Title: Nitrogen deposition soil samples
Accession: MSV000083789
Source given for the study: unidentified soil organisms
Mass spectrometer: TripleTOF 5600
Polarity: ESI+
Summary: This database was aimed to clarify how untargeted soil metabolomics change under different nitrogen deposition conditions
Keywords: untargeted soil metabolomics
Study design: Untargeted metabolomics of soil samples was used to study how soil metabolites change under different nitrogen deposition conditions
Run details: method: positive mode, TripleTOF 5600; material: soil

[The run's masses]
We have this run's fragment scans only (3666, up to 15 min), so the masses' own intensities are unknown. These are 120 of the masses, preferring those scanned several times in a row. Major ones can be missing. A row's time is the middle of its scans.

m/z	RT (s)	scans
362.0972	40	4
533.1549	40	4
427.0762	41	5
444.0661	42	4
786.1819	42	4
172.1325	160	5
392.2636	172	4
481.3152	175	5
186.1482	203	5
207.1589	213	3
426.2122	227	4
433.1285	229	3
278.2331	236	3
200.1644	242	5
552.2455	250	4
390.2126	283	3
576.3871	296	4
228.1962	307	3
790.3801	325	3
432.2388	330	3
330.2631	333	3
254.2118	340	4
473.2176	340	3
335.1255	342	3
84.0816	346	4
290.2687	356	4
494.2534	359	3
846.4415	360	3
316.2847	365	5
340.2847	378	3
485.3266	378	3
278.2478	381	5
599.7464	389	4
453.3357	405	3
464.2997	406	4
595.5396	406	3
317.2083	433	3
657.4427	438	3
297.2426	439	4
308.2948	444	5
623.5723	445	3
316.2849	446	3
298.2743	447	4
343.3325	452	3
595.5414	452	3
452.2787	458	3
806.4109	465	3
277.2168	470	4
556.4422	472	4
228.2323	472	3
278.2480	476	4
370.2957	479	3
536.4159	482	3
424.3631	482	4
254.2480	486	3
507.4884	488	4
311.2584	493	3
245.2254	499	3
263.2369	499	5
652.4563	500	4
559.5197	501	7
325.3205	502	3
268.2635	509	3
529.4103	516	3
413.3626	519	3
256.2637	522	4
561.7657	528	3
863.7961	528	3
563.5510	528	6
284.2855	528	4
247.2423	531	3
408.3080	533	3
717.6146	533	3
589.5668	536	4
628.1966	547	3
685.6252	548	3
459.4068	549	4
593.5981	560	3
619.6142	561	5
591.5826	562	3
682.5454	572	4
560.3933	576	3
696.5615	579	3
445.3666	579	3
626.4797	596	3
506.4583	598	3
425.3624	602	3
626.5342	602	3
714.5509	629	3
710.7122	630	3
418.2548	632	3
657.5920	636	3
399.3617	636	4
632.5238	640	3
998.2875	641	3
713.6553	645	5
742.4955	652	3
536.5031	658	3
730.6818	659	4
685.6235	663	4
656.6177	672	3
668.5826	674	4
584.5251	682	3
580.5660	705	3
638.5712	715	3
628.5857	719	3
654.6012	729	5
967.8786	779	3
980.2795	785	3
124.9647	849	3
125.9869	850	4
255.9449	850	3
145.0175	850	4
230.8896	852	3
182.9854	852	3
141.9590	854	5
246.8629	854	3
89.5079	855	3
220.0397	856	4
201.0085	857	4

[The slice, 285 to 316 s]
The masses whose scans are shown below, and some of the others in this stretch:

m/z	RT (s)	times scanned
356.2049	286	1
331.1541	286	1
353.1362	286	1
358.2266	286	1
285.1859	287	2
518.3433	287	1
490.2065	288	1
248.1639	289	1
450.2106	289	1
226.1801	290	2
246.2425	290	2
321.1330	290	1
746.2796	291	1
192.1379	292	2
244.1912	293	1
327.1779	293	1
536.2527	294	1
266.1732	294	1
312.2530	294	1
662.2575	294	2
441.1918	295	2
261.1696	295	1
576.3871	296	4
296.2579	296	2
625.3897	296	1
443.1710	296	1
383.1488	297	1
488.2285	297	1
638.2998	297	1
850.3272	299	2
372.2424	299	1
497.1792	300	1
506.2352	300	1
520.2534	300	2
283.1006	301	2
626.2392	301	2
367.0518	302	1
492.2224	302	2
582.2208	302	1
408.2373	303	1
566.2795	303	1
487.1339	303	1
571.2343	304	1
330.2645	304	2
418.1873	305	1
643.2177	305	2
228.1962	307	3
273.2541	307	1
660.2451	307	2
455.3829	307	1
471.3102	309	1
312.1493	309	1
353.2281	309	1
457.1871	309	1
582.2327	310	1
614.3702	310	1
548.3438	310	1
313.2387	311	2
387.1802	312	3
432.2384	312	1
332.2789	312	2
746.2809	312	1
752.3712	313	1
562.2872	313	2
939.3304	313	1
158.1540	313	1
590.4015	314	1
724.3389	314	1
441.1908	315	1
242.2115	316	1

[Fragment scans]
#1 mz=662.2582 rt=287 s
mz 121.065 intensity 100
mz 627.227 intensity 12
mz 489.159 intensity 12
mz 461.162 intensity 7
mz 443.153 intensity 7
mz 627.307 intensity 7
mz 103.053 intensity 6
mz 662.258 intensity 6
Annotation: Tentative formulas, best first: C36H40NO11+ 0.14.

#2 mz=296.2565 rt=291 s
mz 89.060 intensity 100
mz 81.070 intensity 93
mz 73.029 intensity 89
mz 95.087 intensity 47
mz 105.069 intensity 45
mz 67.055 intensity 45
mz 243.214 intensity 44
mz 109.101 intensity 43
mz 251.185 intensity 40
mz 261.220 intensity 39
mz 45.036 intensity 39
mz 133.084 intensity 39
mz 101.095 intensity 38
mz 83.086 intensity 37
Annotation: Best ion formula, uncertain: C18H34NO2+. This scan alone may not settle the call. Estimated probability 0.69.
Peaks: 261.220 = C18H29O+ loss of H2O + NH3 | 109.101 = C8H13+ | 105.069 = C8H9+ | 101.095 = C6H13O+ | 95.087 = C7H11+ | 83.086 = C6H11+ | 81.070 = C6H9+ | 73.029 = C3H5O2+ | 67.055 = C5H7+

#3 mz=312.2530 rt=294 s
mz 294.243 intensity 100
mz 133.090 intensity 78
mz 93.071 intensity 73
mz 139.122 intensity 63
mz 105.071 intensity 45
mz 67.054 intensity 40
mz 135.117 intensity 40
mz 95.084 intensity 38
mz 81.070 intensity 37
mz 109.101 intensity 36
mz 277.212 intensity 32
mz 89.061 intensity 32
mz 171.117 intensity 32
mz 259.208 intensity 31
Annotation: Composition C18H34NO3+; not identified further. Estimated probability 0.98.
Peaks: 294.243 = C18H32NO2+ loss of H2O | 171.117 = C13H15+ | 135.117 = C10H15+ | 133.090 = C9H11N+• | 109.101 = C8H13+ | 105.071 = C8H9+ | 93.071 = C7H9+ | 81.070 = C6H9+ | 67.054 = C5H7+

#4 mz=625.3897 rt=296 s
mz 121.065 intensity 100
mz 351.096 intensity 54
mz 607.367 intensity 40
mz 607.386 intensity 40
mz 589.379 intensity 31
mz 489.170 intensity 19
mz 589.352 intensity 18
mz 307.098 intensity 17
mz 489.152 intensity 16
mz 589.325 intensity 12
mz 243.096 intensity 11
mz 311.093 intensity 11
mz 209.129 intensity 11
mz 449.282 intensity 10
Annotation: Not annotated.

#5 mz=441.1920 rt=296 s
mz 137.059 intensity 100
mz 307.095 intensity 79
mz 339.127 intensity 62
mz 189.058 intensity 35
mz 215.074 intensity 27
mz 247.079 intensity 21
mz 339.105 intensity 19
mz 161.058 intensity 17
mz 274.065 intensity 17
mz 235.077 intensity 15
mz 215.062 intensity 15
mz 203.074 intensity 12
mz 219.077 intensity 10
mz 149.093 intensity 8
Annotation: Tentatively COc1cc(C2Oc3c(OC)cc(C=CC=O)cc3C2COC(=O)CC(C)C)ccc1O (C25H28O7, [M+H]+).

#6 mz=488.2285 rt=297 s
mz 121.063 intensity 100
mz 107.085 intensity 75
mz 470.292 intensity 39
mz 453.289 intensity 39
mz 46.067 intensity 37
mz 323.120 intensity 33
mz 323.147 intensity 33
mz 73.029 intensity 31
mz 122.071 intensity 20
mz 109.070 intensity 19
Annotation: By mass alone: 107.085 C8H11+, 73.029 C3H5O2+.

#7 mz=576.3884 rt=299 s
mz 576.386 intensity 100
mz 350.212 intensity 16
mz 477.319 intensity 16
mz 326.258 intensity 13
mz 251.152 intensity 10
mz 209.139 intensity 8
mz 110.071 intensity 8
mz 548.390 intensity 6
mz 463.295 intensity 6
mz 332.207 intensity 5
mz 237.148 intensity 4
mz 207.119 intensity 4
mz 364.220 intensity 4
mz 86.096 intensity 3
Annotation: Ion C29H50N7O5+, likely [M+H]+ of C29H49N7O5; structure open. Estimated probability 0.79. Class: Carboxylic acids and derivatives. This scan alone may not settle the call.
Peaks: 576.386 = C29H50N7O5+ (precursor) | 548.390 = C28H50N7O4+ loss of CO | 477.319 = C24H41N6O4+ loss of C5H9NO | 364.220 = C17H28N6O3+• | 350.212 = C12H28N7O5+ | 332.207 = C17H26N5O2+ | 326.258 = C21H32N3+ | 237.148 = C14H21O3+ | 110.071 = C5H8N3+ | 86.096 = C5H12N+

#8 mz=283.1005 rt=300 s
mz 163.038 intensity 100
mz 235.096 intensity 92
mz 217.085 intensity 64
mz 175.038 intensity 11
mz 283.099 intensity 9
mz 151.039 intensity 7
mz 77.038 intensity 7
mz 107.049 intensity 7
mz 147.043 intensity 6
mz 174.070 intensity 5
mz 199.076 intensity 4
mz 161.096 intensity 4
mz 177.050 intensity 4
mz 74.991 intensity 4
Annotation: Tentatively Eurothiocin A, CSC(=O)c1c(C)cc2c(c1O)CC(C(C)(C)O)O2 or a related isomer (C14H18O4S, [M+H]+). Estimated probability 0.50. Class: Benzene and substituted derivatives.
Structure candidates for C14H18O4S [M+H]+, most likely first: Eurothiocin A, CSC(=O)c1c(C)cc2c(c1O)CC(C(C)(C)O)O2 (20%) | CSC(=O)c1c(C)cc2c(c1O)CC(O)C(C)(C)O2 (4%) | not listed (76%)
Peaks: 283.099 = C14H19O4S+ (precursor) | 235.096 = C13H15O4+ loss of CH4S | 217.085 = C13H13O3+ | 199.076 = C13H11O2+ | 175.038 = C10H7O3+ | 163.038 = C9H7O3+ | 161.096 = C11H13O+ | 151.039 = C8H7O3+ | 107.049 = C7H7O+ | 77.038 = C6H5+

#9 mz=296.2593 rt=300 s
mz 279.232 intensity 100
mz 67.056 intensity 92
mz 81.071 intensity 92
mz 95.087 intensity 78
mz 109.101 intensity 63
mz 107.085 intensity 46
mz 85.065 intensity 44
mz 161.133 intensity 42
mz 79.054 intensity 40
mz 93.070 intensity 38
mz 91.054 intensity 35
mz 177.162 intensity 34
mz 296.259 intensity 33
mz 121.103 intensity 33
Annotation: Composition C18H34NO2+; not identified further.

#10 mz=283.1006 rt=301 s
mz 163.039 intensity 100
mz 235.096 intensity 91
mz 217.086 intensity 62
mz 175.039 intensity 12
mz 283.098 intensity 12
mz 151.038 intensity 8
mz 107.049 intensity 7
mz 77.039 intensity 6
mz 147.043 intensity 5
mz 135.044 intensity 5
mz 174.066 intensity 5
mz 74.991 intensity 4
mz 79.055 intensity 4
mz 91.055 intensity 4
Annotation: Tentatively Eurothiocin A, CSC(=O)c1c(C)cc2c(c1O)CC(C(C)(C)O)O2 or a related isomer (C14H18O4S, [M+H]+). Estimated probability 0.50. Class: Benzene and substituted derivatives.
Structure candidates for C14H18O4S [M+H]+, most likely first: Eurothiocin A, CSC(=O)c1c(C)cc2c(c1O)CC(C(C)(C)O)O2 (20%) | CSC(=O)c1c(C)cc2c(c1O)CC(O)C(C)(C)O2 (4%) | not listed (76%)
Peaks: 283.098 = C14H19O4S+ (precursor) | 235.096 = C13H15O4+ loss of CH4S | 217.086 = C13H13O3+ | 175.039 = C10H7O3+ | 163.039 = C9H7O3+ | 151.038 = C8H7O3+ | 135.044 = C8H7O2+ | 107.049 = C7H7O+ | 77.039 = C6H5+ | 74.991 = C2H3OS+

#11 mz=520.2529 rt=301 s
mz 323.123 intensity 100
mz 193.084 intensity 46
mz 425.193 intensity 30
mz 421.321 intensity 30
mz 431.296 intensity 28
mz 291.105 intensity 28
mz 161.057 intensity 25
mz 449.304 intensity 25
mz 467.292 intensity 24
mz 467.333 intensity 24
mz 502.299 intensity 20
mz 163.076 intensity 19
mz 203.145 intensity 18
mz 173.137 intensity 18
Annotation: Unassigned.

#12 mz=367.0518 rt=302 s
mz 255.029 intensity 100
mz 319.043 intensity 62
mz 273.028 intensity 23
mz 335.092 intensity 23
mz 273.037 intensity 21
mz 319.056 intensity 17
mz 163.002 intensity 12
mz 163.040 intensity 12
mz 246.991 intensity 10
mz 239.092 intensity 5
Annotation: Tentative formulas, best first: C11H16N2O10P+ 0.10.

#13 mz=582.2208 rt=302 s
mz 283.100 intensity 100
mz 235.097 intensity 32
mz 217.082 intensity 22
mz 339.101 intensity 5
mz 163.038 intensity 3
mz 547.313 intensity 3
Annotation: Appears at about the same time as scan 8, and together they fit one molecule, C14H18O4S, as [M+H]+ there and [2M+NH4]+ here. So this ion is probably C28H40NO8S2+.
Peaks: 283.100 = C14H19O4S+ | 235.097 = C13H15O4+

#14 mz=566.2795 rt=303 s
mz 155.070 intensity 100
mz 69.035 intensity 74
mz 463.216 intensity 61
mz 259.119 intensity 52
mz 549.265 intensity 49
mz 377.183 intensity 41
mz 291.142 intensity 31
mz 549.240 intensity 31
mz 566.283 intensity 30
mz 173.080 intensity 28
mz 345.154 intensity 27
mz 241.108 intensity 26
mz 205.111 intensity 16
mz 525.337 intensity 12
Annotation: Ion C25H44NO13+, likely [M+NH4]+ of C25H40O13; structure open. Estimated probability 0.91.
Structure candidates for C25H40O13 [M+NH4]+, most likely first: COC(=O)CC(C)OC(=O)CC(C)OC(=O)CC(C)OC(=O)CC(C)OC(=O)CC(C)OC(=O)CC(C)O (in silico) (19%) | not listed (81%)
Peaks: 566.283 = C25H44NO13+ (precursor) | 463.216 = C21H35O11+ | 377.183 = C17H29O9+ | 345.154 = C16H25O8+ | 291.142 = C13H23O7+ | 259.119 = C12H19O6+ | 241.108 = C12H17O5+ | 173.080 = C8H13O4+ | 155.070 = C8H11O3+ | 69.035 = C4H5O+

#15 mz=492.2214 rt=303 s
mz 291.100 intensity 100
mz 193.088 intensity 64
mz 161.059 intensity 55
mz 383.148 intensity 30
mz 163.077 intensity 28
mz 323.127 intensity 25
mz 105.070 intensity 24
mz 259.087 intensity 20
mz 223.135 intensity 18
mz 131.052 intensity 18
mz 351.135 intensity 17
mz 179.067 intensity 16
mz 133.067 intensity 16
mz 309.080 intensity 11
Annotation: Best ion formula, uncertain: C25H34NO9+. Another ion of the same compound would help confirm this.

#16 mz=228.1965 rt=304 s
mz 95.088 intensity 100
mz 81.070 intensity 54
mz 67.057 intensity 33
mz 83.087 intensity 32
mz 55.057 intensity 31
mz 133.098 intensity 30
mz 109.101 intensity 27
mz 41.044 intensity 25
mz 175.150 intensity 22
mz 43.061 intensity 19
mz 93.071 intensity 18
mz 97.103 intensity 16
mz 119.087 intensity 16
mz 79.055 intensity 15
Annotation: Composition C13H26NO2+; not identified further. This scan alone may not settle the call. Much of the strong signal is not assigned to this ion.

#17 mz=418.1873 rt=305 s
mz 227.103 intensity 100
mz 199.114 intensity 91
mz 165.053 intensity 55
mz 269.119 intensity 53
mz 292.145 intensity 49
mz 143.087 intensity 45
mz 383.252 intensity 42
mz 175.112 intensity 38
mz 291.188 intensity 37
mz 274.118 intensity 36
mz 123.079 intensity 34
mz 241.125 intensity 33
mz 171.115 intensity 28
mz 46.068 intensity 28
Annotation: No confident match or formula.

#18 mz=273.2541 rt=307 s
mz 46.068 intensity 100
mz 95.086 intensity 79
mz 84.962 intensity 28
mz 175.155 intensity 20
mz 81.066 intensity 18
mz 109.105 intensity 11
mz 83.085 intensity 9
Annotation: By mass alone: 95.086 C7H11+, 83.085 C6H11+.

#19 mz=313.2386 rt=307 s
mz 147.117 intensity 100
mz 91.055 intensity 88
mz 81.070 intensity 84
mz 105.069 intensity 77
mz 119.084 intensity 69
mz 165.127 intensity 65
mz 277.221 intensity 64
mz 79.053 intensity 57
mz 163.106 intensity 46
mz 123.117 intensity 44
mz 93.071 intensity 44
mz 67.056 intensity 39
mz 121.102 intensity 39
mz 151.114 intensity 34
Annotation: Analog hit: FA 18:2;O3 | [M+H-H2O]+ | delta +2.0157 | +H2. That gives C18H33O4+. Treat the relationship as a lead only.
Peaks: 165.127 = C11H17O+ | 147.117 = C11H15+ | 123.117 = C9H15+ | 121.102 = C9H13+ | 105.069 = C8H9+ | 93.071 = C7H9+ | 91.055 = C7H7+ | 81.070 = C6H9+ | 79.053 = C6H7+

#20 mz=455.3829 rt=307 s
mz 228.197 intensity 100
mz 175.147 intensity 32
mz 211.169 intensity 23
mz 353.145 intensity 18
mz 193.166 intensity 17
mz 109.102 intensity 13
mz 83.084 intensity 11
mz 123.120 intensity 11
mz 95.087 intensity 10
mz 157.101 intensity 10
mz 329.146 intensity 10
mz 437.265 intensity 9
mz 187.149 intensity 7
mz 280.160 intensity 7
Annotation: The ion at 228.197 would be the monomer if this is a proton-bound dimer. Tentative formulas, best first: C26H51N2O4+ 0.26. By mass alone: 157.101 C12H13+, 95.087 C7H11+.

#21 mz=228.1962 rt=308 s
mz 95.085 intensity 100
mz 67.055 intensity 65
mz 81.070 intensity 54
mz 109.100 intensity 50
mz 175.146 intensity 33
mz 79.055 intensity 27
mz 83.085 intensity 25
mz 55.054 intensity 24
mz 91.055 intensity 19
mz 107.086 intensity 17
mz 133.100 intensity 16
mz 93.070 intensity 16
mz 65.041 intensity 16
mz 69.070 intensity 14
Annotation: Composition C13H26NO2+; not identified further. Estimated probability 1.00. Class: Fatty Acyls.
Peaks: 133.100 = C10H13+ | 107.086 = C8H11+ | 95.085 = C7H11+ | 93.070 = C7H9+ | 91.055 = C7H7+ | 83.085 = C6H11+ | 81.070 = C6H9+ | 79.055 = C6H7+ | 69.070 = C5H9+ | 67.055 = C5H7+ | 55.054 = C4H7+

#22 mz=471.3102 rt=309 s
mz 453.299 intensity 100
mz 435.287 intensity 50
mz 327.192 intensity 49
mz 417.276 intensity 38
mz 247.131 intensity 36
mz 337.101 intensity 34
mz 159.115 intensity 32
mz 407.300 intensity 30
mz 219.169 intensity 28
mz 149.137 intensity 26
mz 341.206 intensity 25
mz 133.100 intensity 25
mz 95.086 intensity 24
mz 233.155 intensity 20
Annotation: Best ion formula, uncertain: C29H43O5+.

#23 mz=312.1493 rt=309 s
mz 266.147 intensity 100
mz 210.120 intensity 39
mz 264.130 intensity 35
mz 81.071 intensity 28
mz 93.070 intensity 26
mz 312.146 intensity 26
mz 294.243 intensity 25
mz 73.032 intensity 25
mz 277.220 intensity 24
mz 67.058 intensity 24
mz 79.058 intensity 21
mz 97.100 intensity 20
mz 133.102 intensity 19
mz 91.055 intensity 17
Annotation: By mass alone: 133.102 C10H13+, 97.100 C7H13+, 93.070 C7H9+, 91.055 C7H7+, 81.071 C6H9+. Often a marker: 91.055 (benzyl or tropylium); isomers are possible.

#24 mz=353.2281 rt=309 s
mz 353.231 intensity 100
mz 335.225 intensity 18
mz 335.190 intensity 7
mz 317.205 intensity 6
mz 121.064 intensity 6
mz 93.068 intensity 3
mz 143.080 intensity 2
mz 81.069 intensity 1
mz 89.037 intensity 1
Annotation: Best ion formula, uncertain: C18H34NaO5+. Another ion of the same compound would help confirm this.

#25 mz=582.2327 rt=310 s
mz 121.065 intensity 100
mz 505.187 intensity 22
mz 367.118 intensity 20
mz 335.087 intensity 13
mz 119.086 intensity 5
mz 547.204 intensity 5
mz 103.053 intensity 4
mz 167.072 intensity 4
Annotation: Tentative formulas, best first: C31H36NO10+ 0.24. By mass alone: 119.086 C9H11+.

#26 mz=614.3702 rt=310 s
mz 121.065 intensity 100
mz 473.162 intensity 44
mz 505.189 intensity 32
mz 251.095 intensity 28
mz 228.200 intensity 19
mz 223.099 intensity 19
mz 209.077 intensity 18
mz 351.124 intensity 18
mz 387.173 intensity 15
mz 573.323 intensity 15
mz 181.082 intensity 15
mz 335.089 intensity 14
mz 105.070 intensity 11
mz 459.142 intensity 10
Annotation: By mass alone: 121.065 C8H9O+, 105.070 C8H9+.

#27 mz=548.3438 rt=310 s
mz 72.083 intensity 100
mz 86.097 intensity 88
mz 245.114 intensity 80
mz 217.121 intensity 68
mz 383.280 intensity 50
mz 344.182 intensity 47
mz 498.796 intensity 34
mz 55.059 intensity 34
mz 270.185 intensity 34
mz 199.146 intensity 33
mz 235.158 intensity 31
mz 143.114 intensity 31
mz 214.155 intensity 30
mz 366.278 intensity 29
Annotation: By mass alone: 86.097 C5H12N+. Often a marker: 86.097 (leucine or isoleucine immonium); isomers are possible.

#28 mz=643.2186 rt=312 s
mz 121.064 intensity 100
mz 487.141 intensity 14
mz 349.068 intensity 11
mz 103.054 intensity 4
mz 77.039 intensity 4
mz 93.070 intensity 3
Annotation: Tentative formulas, best first: C36H35O11+ 0.35.

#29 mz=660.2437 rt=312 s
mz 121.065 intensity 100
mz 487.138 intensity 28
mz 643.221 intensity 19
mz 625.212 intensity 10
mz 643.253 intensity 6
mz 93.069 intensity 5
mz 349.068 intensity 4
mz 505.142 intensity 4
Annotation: Tentative formulas, best first: C24H42N3O18+ 0.25.

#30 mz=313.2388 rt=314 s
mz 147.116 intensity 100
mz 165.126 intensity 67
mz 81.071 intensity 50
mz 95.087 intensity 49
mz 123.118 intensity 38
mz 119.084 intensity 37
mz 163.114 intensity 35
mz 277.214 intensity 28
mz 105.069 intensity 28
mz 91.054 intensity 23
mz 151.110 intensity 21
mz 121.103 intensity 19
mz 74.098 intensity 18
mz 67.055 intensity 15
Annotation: Best ion formula, uncertain: C18H33O4+. The call may need more than this one scan.

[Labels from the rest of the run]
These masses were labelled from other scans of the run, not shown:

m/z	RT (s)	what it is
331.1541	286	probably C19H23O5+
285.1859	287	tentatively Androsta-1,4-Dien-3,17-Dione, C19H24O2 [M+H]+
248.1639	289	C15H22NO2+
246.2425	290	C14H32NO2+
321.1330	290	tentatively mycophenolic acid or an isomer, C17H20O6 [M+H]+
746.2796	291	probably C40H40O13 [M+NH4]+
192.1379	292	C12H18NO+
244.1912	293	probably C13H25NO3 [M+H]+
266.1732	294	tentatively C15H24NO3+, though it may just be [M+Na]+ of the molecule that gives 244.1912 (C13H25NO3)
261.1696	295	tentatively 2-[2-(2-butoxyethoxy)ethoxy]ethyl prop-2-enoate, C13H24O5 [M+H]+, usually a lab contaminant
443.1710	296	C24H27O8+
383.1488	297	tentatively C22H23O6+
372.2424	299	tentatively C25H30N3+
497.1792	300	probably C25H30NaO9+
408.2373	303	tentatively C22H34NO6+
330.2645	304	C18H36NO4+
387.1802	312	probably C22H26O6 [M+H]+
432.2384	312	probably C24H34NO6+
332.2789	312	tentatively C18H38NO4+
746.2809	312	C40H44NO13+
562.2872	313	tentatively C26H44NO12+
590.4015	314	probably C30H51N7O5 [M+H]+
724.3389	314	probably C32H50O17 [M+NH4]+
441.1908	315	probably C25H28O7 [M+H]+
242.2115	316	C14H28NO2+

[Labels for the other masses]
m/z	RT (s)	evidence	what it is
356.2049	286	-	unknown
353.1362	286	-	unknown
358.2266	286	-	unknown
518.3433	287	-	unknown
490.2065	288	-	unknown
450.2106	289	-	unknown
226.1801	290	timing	probably [M+H-H2O]+ of the molecule that gives 244.1912 (C13H25NO3)
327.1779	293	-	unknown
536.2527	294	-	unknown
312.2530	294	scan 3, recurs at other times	C18H34NO3+ (perhaps background, or a peak's tail)
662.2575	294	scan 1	unknown
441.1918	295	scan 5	tentatively COc1cc(C2Oc3c(OC)cc(C=CC=O)cc3C2COC(=O)CC(C)C)ccc1O, C25H28O7 [M+H]+
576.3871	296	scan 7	probably C29H49N7O5 [M+H]+
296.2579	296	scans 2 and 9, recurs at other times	tentatively C18H34NO2+ (perhaps background, or a peak's tail)
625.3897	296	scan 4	unknown
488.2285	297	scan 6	unknown
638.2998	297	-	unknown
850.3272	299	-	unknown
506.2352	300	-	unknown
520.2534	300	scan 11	unknown
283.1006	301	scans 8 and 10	tentatively Eurothiocin A or an isomer, C14H18O4S [M+H]+
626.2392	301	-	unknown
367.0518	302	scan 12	unknown
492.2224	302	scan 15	tentatively C25H34NO9+
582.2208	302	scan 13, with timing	probably [2M+NH4]+ of the molecule that gives 283.1006 (tentatively Eurothiocin A or an isomer)
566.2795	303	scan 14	probably C25H40O13 [M+NH4]+
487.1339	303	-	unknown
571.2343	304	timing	probably [M+Na]+ of the molecule that gives 566.2795 (C25H40O13)
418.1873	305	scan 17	unknown
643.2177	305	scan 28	unknown
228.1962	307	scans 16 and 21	probably C13H26NO2+ (the spectrum may be mixed)
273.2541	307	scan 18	unknown
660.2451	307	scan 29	unknown
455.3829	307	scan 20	unknown
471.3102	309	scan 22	tentatively C29H43O5+
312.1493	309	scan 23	unknown
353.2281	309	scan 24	tentatively C18H34NaO5+
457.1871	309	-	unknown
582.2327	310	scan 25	unknown
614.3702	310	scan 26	unknown
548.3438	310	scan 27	unknown
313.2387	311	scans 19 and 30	C18H33O4+
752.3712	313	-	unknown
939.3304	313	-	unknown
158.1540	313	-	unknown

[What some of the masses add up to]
- At 293 s, 2 masses probably come from one molecule, C13H25NO3: 244.1912 [M+H]+ and 226.1801 [M+H-H2O]+.
- At 301 s, 2 masses probably come from one molecule, tentatively Eurothiocin A or an isomer (C14H18O4S): 283.1006 [M+H]+ and 582.2208 [2M+NH4]+.
- At 303 s, 2 masses probably come from one molecule, C25H40O13: 566.2795 [M+NH4]+ and 571.2343 [M+Na]+.